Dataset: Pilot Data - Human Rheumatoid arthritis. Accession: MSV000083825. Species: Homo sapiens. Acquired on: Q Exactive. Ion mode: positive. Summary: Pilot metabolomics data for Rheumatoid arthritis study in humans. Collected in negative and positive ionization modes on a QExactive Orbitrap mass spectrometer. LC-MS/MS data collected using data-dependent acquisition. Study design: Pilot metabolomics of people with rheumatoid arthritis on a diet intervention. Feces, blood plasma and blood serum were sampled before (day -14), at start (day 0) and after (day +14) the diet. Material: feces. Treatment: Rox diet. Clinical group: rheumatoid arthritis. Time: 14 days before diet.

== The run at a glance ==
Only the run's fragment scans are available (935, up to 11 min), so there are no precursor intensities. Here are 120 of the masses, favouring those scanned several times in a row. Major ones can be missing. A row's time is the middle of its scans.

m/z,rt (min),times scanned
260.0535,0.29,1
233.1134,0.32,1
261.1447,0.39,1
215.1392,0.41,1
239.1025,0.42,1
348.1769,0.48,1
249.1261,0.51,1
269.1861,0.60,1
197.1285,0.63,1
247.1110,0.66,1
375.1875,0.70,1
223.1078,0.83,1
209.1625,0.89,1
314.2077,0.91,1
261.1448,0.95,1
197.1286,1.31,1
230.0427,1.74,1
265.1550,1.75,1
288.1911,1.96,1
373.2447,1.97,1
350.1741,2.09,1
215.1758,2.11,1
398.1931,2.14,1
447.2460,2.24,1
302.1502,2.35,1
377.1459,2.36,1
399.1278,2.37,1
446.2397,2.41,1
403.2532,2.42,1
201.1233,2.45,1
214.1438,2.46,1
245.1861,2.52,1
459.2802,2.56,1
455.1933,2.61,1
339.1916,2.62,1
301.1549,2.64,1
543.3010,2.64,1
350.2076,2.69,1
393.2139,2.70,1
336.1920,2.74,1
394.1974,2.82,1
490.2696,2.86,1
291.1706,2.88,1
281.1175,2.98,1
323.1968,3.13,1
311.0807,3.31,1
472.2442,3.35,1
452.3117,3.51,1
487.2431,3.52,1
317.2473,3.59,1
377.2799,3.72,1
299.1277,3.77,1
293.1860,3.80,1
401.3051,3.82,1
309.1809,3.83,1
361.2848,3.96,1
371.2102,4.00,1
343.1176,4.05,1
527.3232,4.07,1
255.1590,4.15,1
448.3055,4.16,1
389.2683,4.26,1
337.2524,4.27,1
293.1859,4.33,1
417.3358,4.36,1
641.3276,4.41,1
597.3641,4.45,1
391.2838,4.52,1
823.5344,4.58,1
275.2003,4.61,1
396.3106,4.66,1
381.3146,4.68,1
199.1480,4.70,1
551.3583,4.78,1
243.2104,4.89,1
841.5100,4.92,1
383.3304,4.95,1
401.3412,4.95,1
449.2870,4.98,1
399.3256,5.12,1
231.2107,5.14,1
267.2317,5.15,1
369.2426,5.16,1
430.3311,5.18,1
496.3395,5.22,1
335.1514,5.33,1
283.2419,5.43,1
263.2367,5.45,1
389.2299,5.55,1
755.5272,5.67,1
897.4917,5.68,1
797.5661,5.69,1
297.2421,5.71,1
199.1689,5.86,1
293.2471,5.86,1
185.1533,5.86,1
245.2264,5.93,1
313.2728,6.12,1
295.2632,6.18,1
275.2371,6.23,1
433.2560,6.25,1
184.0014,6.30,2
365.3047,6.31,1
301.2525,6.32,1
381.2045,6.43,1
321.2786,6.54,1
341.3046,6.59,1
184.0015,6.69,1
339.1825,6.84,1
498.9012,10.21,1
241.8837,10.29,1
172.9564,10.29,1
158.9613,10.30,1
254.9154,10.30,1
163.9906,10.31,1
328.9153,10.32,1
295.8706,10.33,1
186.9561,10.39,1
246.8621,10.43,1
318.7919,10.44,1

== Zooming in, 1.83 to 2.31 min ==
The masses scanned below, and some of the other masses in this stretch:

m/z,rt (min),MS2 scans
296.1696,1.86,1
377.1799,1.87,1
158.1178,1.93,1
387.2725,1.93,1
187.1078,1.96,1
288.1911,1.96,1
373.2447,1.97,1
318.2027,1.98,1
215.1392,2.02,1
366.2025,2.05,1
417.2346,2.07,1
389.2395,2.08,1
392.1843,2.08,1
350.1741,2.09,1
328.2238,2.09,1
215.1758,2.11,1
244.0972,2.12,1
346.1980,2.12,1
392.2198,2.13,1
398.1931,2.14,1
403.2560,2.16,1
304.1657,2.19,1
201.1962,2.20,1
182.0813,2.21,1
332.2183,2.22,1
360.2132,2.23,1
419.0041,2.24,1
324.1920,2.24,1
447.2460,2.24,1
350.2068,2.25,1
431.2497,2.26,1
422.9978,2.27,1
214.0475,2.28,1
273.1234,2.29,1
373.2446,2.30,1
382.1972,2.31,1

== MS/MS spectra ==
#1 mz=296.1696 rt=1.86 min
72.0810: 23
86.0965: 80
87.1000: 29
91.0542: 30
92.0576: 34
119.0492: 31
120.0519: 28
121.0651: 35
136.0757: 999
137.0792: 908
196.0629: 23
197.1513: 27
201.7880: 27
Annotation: Fragments with one fitting formula: 136.0757 C8H10NO+, 86.0965 C5H12N+. Possible markers: 136.0757 (tyrosine immonium). No confident formula. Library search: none.

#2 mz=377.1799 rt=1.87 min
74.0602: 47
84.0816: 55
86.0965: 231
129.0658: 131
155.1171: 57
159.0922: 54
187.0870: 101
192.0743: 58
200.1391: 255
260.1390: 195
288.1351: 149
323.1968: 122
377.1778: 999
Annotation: Fragments with one fitting formula: 159.0922 C10H11N2+, 129.0658 C5H9N2O2+, 86.0965 C5H12N+, 74.0602 C3H8NO+. Possible markers: 159.0922 (tryptophan immonium), 86.0965 (leucine or isoleucine immonium). No confident formula. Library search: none.

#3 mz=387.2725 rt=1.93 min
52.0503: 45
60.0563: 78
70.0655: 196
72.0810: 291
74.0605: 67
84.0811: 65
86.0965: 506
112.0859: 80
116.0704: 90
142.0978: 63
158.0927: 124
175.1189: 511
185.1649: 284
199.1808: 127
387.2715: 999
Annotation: [M+H]+ of C17H34N6O4; a weak lead is VIR, CCC(C)C(NC(=O)C(N)C(C)C)C(=O)NC(CCCN=C(N)N)C(=O)O or something close to it.
Candidates for C17H34N6O4 [M+H]+, with the chance of each:
- VIR, CCC(C)C(NC(=O)C(N)C(C)C)C(=O)NC(CCCN=C(N)N)C(=O)O, p=0.18
- valylleucylarginine, CC(C)CC(NC(=O)C(N)C(C)C)C(=O)NC(CCCN=C(N)N)C(=O)O, p=0.10
- none of these, p=0.72
Peak assignments:
- m/z 70.0655 C4H8N+
- m/z 72.0810 C4H10N+
- m/z 74.0605 C3H8NO+
- m/z 84.0811 C5H10N+
- m/z 86.0965 C5H12N+
- m/z 116.0704 C5H10NO2+
- m/z 142.0978 C6H12N3O+
- m/z 158.0927 C6H12N3O2+
- m/z 175.1189 C6H15N4O2+
- m/z 185.1649 C10H21N2O+
- m/z 199.1808 C11H23N2O+ (C6H12N4O3 lost)
- m/z 387.2715 precursor

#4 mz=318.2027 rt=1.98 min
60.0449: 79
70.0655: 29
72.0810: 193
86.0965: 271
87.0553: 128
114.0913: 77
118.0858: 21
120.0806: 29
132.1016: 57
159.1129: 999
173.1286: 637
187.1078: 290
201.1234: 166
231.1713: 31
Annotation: C14H28N3O5+; most likely C14H27N3O5 as [M+H]+. No structure assigned.
Candidates for C14H27N3O5 [M+H]+, with the chance of each:
- Ser-Val-Ile, CCC(C)C(NC(=O)C(NC(=O)C(N)CO)C(C)C)C(=O)O, p=0.20
- Ser-Val-Leu, CC(C)CC(NC(=O)C(NC(=O)C(N)CO)C(C)C)C(=O)O, p=0.15
- Ser-Leu-Val, CC(C)CC(NC(=O)C(N)CO)C(=O)NC(C(=O)O)C(C)C, p=0.07
- none of these, p=0.58
Peak assignments:
- m/z 60.0449 C2H6NO+
- m/z 72.0810 C4H10N+
- m/z 86.0965 C5H12N+
- m/z 87.0553 C3H7N2O+
- m/z 114.0913 C6H12NO+
- m/z 132.1016 C6H14NO2+ (C8H14N2O3 lost)
- m/z 159.1129 C7H15N2O2+ (C7H13NO3 lost)
- m/z 173.1286 C8H17N2O2+ (C6H11NO3 lost)
- m/z 187.1078 C8H15N2O3+ (C6H13NO2 lost)
- m/z 201.1234 C9H17N2O3+ (C5H11NO2 lost)

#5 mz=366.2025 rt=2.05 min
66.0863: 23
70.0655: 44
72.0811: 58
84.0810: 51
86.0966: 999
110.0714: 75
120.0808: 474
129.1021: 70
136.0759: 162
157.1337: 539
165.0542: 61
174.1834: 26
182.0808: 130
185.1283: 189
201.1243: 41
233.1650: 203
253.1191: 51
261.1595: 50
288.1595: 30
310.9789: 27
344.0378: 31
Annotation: C18H28N3O5+; most likely C18H27N3O5 as [M+H]+. No structure assigned.
Candidates for C18H27N3O5 [M+H]+, with the chance of each:
- Ile-Ala-Tyr, CCC(C)C(N)C(=O)NC(C)C(=O)NC(Cc1ccc(O)cc1)C(=O)O, p=0.17
- Ala-Ile-Tyr, CCC(C)C(NC(=O)C(C)N)C(=O)NC(Cc1ccc(O)cc1)C(=O)O, p=0.10
- Leu-Ala-Tyr, CC(C)CC(N)C(=O)NC(C)C(=O)NC(Cc1ccc(O)cc1)C(=O)O, p=0.06
- none of these, p=0.67
Peak assignments:
- m/z 70.0655 C4H8N+
- m/z 72.0811 C4H10N+
- m/z 84.0810 C5H10N+
- m/z 86.0966 C5H12N+
- m/z 110.0714 C5H8N3+
- m/z 120.0808 C8H10N+
- m/z 129.1021 C6H13N2O+
- m/z 136.0759 C8H10NO+
- m/z 157.1337 C8H17N2O+
- m/z 165.0542 C9H9O3+
- m/z 182.0808 C9H12NO3+ (C9H16N2O2 lost)
- m/z 185.1283 C9H17N2O2+ (C9H11NO3 lost)
- m/z 201.1243 C9H17N2O3+ (C9H11NO2 lost)
- m/z 233.1650 C14H21N2O+ (C4H7NO4 lost)
- m/z 253.1191 C12H17N2O4+ (C6H11NO lost)
- m/z 261.1595 C15H21N2O2+ (C3H7NO3 lost)

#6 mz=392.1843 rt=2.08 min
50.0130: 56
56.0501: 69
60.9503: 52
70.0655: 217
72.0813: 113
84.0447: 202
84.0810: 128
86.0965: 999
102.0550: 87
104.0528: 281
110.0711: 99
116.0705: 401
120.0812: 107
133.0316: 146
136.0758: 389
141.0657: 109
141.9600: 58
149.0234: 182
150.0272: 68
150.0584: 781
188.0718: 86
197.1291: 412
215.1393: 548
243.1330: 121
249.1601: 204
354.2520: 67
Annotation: [M+H]+ of C16H29N3O6S; a weak lead is Glu-Leu-Met, CSCCC(NC(=O)C(CC(C)C)NC(=O)C(N)CCC(=O)O)C(=O)O or something close to it. Likely class: Polypeptides.
Candidates for C16H29N3O6S [M+H]+, with the chance of each:
- Glu-Leu-Met, CSCCC(NC(=O)C(CC(C)C)NC(=O)C(N)CCC(=O)O)C(=O)O, p=0.41
- none of these, p=0.59
Peak assignments:
- m/z 56.0501 C3H6N+
- m/z 70.0655 C4H8N+
- m/z 72.0813 C4H10N+
- m/z 84.0447 C4H6NO+
- m/z 84.0810 C5H10N+
- m/z 86.0965 C5H12N+
- m/z 102.0550 C4H8NO2+
- m/z 104.0528 C4H10NS+
- m/z 110.0711 C5H8N3+
- m/z 116.0705 C5H10NO2+
- m/z 120.0812 C8H10N+
- m/z 133.0316 C5H9O2S+
- m/z 136.0758 C8H10NO+
- m/z 141.0657 C6H9N2O2+
- m/z 141.9600 C4NO3S+
- m/z 149.0234 C8H5O3+
- m/z 150.0584 C5H12NO2S+
- m/z 197.1291 C10H17N2O2+ (C6H13NO4S lost)
- m/z 215.1393 C10H19N2O3+ (C6H11NO3S lost)
- m/z 243.1330 C11H19N2O4+ (C5H11NO2S lost)
- m/z 249.1601 C14H21N2O2+

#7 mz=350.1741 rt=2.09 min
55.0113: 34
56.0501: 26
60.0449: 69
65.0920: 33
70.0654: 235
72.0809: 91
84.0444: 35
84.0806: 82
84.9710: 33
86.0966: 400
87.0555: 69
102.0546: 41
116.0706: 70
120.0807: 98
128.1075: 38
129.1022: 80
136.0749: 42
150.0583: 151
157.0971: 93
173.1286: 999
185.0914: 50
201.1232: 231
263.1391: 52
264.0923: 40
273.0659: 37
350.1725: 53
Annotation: C14H28N3O5S+; most likely C14H27N3O5S as [M+H]+. No structure assigned.
Peak assignments:
- m/z 60.0449 C2H6NO+
- m/z 70.0654 C4H8N+
- m/z 72.0809 C4H10N+
- m/z 84.0806 C5H10N+
- m/z 86.0966 C5H12N+
- m/z 87.0555 C3H7N2O+
- m/z 102.0546 C4H8NO2+
- m/z 116.0706 C5H10NO2+
- m/z 120.0807 C8H10N+
- m/z 129.1022 C6H13N2O+
- m/z 136.0749 C8H10NO+
- m/z 150.0583 C5H12NO2S+
- m/z 157.0971 C7H13N2O2+ (C7H15NO3S lost)
- m/z 173.1286 C8H17N2O2+ (C6H11NO3S lost)
- m/z 185.0914 C8H13N2O3+ (C6H15NO2S lost)
- m/z 201.1232 C9H17N2O3+ (C5H11NO2S lost)
- m/z 263.1391 C14H19N2O3+
- m/z 350.1725 precursor

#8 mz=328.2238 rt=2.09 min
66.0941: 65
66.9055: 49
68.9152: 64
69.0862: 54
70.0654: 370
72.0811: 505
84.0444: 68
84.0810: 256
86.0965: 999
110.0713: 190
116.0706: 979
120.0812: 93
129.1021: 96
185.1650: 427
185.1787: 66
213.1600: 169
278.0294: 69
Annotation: C16H30N3O4+; most likely C16H29N3O4 as [M+H]+. No structure assigned. Likely class: Carboxylic acids and derivatives.
Candidates for C16H29N3O4 [M+H]+, with the chance of each:
- Ile-Val-Pro, CCC(C)C(N)C(=O)NC(C(=O)N1CCCC1C(=O)O)C(C)C, p=0.10
- Val-Ile-Pro, CCC(C)C(NC(=O)C(N)C(C)C)C(=O)N1CCCC1C(=O)O, p=0.08
- Leu-Val-Pro, CC(C)CC(N)C(=O)NC(C(=O)N1CCCC1C(=O)O)C(C)C, p=0.06
- Val-Leu-Pro, CC(C)CC(NC(=O)C(N)C(C)C)C(=O)N1CCCC1C(=O)O, p=0.04
- none of these, p=0.72
Peak assignments:
- m/z 70.0654 C4H8N+
- m/z 72.0811 C4H10N+
- m/z 84.0444 C4H6NO+
- m/z 84.0810 C5H10N+
- m/z 86.0965 C5H12N+
- m/z 110.0713 C5H8N3+
- m/z 116.0706 C5H10NO2+
- m/z 120.0812 C8H10N+
- m/z 129.1021 C6H13N2O+ (C10H17NO3 lost)
- m/z 185.1650 C10H21N2O+ (C6H9NO3 lost)
- m/z 213.1600 C11H21N2O2+ (C5H9NO2 lost)

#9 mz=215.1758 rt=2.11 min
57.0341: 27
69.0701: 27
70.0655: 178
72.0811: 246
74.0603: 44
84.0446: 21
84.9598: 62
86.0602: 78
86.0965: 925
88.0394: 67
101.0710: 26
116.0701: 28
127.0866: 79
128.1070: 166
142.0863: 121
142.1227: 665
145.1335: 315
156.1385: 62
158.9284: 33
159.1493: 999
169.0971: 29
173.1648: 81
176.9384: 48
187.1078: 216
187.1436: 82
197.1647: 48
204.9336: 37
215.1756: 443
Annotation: Likely N-[5-(propanoylamino)pentyl]propanamide, CCC(=O)NCCCCCNC(=O)CC (C11H22N2O2, [M+H]+). Likely class: Carboxylic acids and derivatives.
Candidates for C11H22N2O2 [M+H]+, with the chance of each:
- N-[5-(propanoylamino)pentyl]propanamide, CCC(=O)NCCCCCNC(=O)CC, p=0.72
- none of these, p=0.28
Peak assignments:
- m/z 70.0655 C4H8N+ (C7H15NO2 lost)
- m/z 72.0811 C4H10N+ (C7H13NO2 lost)
- m/z 74.0603 C3H8NO+ (C8H15NO lost)
- m/z 86.0602 C4H8NO+ (C7H15NO lost)
- m/z 86.0965 C5H12N+ (C6H11NO2 lost)
- m/z 88.0394 C3H6NO2+ (C8H17N lost)
- m/z 127.0866 C6H11N2O+ (C5H12O lost)
- m/z 128.1070 C7H14NO+ (C4H9NO lost)
- m/z 142.0863 C7H12NO2+ (C4H11N lost)
- m/z 142.1227 C8H16NO+ (C3H7NO lost)
- m/z 145.1335 C7H17N2O+ (C4H6O lost)
- m/z 156.1385 C9H18NO+ (C2H5NO lost)
- m/z 159.1493 C8H19N2O+ (C3H4O lost)
- m/z 173.1648 C9H21N2O+ (C2H2O lost)
- m/z 187.1436 C9H19N2O2+ (C2H4 lost)
- m/z 197.1647 C11H21N2O+ (H2O lost)
- m/z 215.1756 precursor

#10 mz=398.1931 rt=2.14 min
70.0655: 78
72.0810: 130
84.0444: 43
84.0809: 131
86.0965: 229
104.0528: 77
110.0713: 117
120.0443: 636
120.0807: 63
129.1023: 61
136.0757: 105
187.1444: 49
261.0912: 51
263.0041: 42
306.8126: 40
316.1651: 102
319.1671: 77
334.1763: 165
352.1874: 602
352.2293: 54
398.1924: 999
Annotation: Losses from the precursor: CH2O2 to 352.1874, CH2O2 + H2O to 334.1763. Fragments with one fitting formula: 136.0757 C8H10NO+, 129.1023 C6H13N2O+, 120.0807 C8H10N+, 110.0713 C5H8N3+, 86.0965 C5H12N+, 84.0809 C5H10N+, 84.0444 C4H6NO+, 72.0810 C4H10N+, 70.0655 C4H8N+. Possible markers: 136.0757 (tyrosine immonium), 110.0713 (histidine immonium), 86.0965 (leucine or isoleucine immonium). Formula candidates: C19H24N7O3+ 0.33; C18H28N3O7+ 0.18. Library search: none.

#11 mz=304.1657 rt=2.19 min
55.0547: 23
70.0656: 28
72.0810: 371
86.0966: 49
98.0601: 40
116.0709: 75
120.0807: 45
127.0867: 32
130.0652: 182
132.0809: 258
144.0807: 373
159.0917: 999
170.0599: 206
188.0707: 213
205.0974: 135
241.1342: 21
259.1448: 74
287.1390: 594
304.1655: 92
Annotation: [M+H]+ of C16H21N3O3; probably tryptophylvaline, CC(C)C(NC(=O)C(N)Cc1c[nH]c2ccccc12)C(=O)O or a near isomer. Likely class: Carboxylic acids and derivatives.
Peak assignments:
- m/z 72.0810 C4H10N+
- m/z 86.0966 C5H12N+
- m/z 116.0709 C5H10NO2+ (C11H12N2O lost)
- m/z 120.0807 C8H10N+ (C8H12N2O3 lost)
- m/z 130.0652 C9H8N+ (C7H14N2O3 lost)
- m/z 132.0809 C9H10N+ (C7H12N2O3 lost)
- m/z 144.0807 C10H10N+ (C6H12N2O3 lost)
- m/z 159.0917 C10H11N2+ (C6H11NO3 lost)
- m/z 170.0599 C11H8NO+ (C5H14N2O2 lost)
- m/z 188.0707 C11H10NO2+ (C5H12N2O lost)
- m/z 205.0974 C11H13N2O2+ (C5H9NO lost)
- m/z 259.1448 C15H19N2O2+ (CH3NO lost)
- m/z 287.1390 C16H19N2O3+ (NH3 lost)
- m/z 304.1655 precursor

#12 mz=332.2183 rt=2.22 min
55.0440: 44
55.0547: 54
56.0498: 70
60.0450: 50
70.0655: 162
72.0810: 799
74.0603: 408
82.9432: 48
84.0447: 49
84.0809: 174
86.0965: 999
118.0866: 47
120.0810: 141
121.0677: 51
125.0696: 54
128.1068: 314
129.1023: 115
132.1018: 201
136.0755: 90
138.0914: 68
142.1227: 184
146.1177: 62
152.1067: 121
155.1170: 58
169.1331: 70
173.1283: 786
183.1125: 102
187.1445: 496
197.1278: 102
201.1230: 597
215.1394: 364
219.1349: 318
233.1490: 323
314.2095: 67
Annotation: C15H30N3O5+; most likely C15H29N3O5 as [M+H]+. No structure assigned. Likely class: Polypeptides.
Candidates for C15H29N3O5 [M+H]+, with the chance of each:
- Leu-Thr-Val, CC(C)CC(N)C(=O)NC(C(=O)NC(C(=O)O)C(C)C)C(C)O, p=0.07
- Val-Thr-Leu, CC(C)CC(NC(=O)C(NC(=O)C(N)C(C)C)C(C)O)C(=O)O, p=0.07
- none of these, p=0.86
Peak assignments:
- m/z 55.0547 C4H7+
- m/z 56.0498 C3H6N+
- m/z 60.0450 C2H6NO+
- m/z 70.0655 C4H8N+
- m/z 72.0810 C4H10N+
- m/z 74.0603 C3H8NO+
- m/z 84.0447 C4H6NO+
- m/z 84.0809 C5H10N+
- m/z 86.0965 C5H12N+
- m/z 118.0866 C5H12NO2+
- m/z 120.0810 C8H10N+
- m/z 128.1068 C7H14NO+
- m/z 129.1023 C6H13N2O+
- m/z 132.1018 C6H14NO2+
- m/z 136.0755 C8H10NO+
- m/z 138.0914 C8H12NO+ (C7H18N2O4 lost)
- m/z 142.1227 C8H16NO+ (C7H14N2O4 lost)
- m/z 146.1177 C7H16NO2+ (C8H14N2O3 lost)
- m/z 152.1067 C9H14NO+ (C6H16N2O4 lost)
- m/z 155.1170 C8H15N2O+ (C7H15NO4 lost)
- m/z 169.1331 C9H17N2O+ (C6H13NO4 lost)
- m/z 173.1283 C8H17N2O2+ (C7H13NO3 lost)
- m/z 183.1125 C9H15N2O2+ (C6H15NO3 lost)
- m/z 187.1445 C9H19N2O2+ (C6H11NO3 lost)
- m/z 197.1278 C10H17N2O2+ (C5H13NO3 lost)
- m/z 201.1230 C9H17N2O3+ (C6H13NO2 lost)
- m/z 215.1394 C10H19N2O3+ (C5H11NO2 lost)
- m/z 219.1349 C9H19N2O4+ (C6H11NO lost)
- m/z 233.1490 C10H21N2O4+ (C5H9NO lost)

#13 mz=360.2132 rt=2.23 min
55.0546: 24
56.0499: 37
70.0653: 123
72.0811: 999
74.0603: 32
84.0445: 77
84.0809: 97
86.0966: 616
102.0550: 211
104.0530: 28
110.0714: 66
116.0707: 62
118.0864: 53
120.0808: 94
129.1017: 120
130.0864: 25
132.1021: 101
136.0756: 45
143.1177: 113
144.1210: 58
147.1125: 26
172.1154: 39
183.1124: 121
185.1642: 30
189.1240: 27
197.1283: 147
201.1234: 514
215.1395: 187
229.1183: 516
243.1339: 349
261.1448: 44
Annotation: C16H30N3O6+; most likely C16H29N3O6 as [M+H]+. No structure assigned.
Candidates for C16H29N3O6 [M+H]+, with the chance of each:
- Val-Glu-Ile, CCC(C)C(NC(=O)C(CCC(=O)O)NC(=O)C(N)C(C)C)C(=O)O, p=0.07
- Glu-Val-Ile, CCC(C)C(NC(=O)C(NC(=O)C(N)CCC(=O)O)C(C)C)C(=O)O, p=0.03
- none of these, p=0.90
Peak assignments:
- m/z 70.0653 C4H8N+
- m/z 72.0811 C4H10N+
- m/z 84.0445 C4H6NO+
- m/z 84.0809 C5H10N+
- m/z 86.0966 C5H12N+
- m/z 102.0550 C4H8NO2+
- m/z 110.0714 C5H8N3+
- m/z 116.0707 C5H10NO2+
- m/z 118.0864 C5H12NO2+
- m/z 120.0808 C8H10N+
- m/z 129.1017 C6H13N2O+
- m/z 132.1021 C6H14NO2+
- m/z 136.0756 C8H10NO+
- m/z 143.1177 C7H15N2O+
- m/z 183.1124 C9H15N2O2+ (C7H15NO4 lost)
- m/z 197.1283 C10H17N2O2+ (C6H13NO4 lost)
- m/z 201.1234 C9H17N2O3+ (C7H13NO3 lost)
- m/z 215.1395 C10H19N2O3+ (C6H11NO3 lost)
- m/z 229.1183 C10H17N2O4+ (C6H13NO2 lost)
- m/z 243.1339 C11H19N2O4+ (C5H11NO2 lost)
- m/z 261.1448 C11H21N2O5+ (C5H9NO lost)

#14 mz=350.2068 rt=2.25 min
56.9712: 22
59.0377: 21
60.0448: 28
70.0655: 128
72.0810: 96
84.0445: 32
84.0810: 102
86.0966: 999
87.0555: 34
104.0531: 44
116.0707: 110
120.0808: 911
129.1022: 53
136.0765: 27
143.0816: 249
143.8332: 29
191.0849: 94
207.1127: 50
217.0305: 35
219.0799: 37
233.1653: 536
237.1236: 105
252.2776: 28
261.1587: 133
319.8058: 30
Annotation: [M+H]+ of C18H27N3O4; a weak lead is Leu-Ala-Phe, CC(C)CC(N)C(=O)NC(C)C(=O)NC(Cc1ccccc1)C(=O)O or something close to it. Likely class: Polypeptides.
Peak assignments:
- m/z 70.0655 C4H8N+
- m/z 72.0810 C4H10N+
- m/z 84.0810 C5H10N+
- m/z 86.0966 C5H12N+
- m/z 116.0707 C5H10NO2+
- m/z 120.0808 C8H10N+
- m/z 129.1022 C6H13N2O+
- m/z 143.0816 C6H11N2O2+
- m/z 191.0849 C15H11+
- m/z 207.1127 C11H15N2O2+ (C7H13NO2 lost)
- m/z 233.1653 C14H21N2O+ (C4H7NO3 lost)
- m/z 237.1236 C12H17N2O3+ (C6H11NO lost)
- m/z 261.1587 C15H21N2O2+ (C3H7NO2 lost)

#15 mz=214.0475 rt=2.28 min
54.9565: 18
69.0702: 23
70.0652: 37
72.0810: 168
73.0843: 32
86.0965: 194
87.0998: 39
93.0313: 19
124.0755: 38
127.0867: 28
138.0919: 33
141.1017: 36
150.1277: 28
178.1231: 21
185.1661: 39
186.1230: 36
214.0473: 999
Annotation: Tentative composition C10H9NNaO3+. The call may need more than this one scan.

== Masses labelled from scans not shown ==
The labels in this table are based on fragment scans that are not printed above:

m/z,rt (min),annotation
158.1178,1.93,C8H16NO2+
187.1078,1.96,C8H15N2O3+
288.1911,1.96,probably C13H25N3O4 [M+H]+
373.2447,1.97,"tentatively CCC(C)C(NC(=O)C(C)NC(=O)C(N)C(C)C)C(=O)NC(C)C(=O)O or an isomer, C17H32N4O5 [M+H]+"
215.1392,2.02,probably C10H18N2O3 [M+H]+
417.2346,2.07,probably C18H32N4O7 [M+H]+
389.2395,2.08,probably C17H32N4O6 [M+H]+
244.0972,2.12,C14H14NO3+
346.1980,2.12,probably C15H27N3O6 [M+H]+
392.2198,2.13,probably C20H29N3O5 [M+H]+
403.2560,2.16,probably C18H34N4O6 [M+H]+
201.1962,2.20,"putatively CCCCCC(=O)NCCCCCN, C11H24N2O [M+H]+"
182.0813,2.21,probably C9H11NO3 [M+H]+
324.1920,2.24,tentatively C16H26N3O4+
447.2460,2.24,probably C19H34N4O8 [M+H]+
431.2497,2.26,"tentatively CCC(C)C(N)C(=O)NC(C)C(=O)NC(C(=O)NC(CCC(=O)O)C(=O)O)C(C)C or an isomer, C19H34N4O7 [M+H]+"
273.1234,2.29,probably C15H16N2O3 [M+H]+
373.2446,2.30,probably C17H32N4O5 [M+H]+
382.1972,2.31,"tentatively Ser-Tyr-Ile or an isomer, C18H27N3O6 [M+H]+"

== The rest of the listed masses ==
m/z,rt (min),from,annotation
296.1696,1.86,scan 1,unassigned
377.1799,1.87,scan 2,unassigned
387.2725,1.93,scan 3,"tentatively VIR or an isomer, C17H34N6O4 [M+H]+"
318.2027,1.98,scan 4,probably C14H27N3O5 [M+H]+
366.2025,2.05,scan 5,probably C18H27N3O5 [M+H]+
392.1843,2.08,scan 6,"tentatively Glu-Leu-Met or an isomer, C16H29N3O6S [M+H]+"
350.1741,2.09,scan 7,probably C14H27N3O5S [M+H]+
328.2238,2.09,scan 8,probably C16H29N3O4 [M+H]+
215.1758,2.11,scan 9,"likely N-[5-(propanoylamino)pentyl]propanamide, C11H22N2O2 [M+H]+, usually a lab contaminant"
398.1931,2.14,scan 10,unassigned
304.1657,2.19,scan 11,"likely tryptophylvaline or an isomer, C16H21N3O3 [M+H]+"
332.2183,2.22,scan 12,probably C15H29N3O5 [M+H]+
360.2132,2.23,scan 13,probably C16H29N3O6 [M+H]+
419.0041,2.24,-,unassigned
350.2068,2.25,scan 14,"tentatively Leu-Ala-Phe or an isomer, C18H27N3O4 [M+H]+"
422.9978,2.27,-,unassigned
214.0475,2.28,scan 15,tentatively C10H9NNaO3+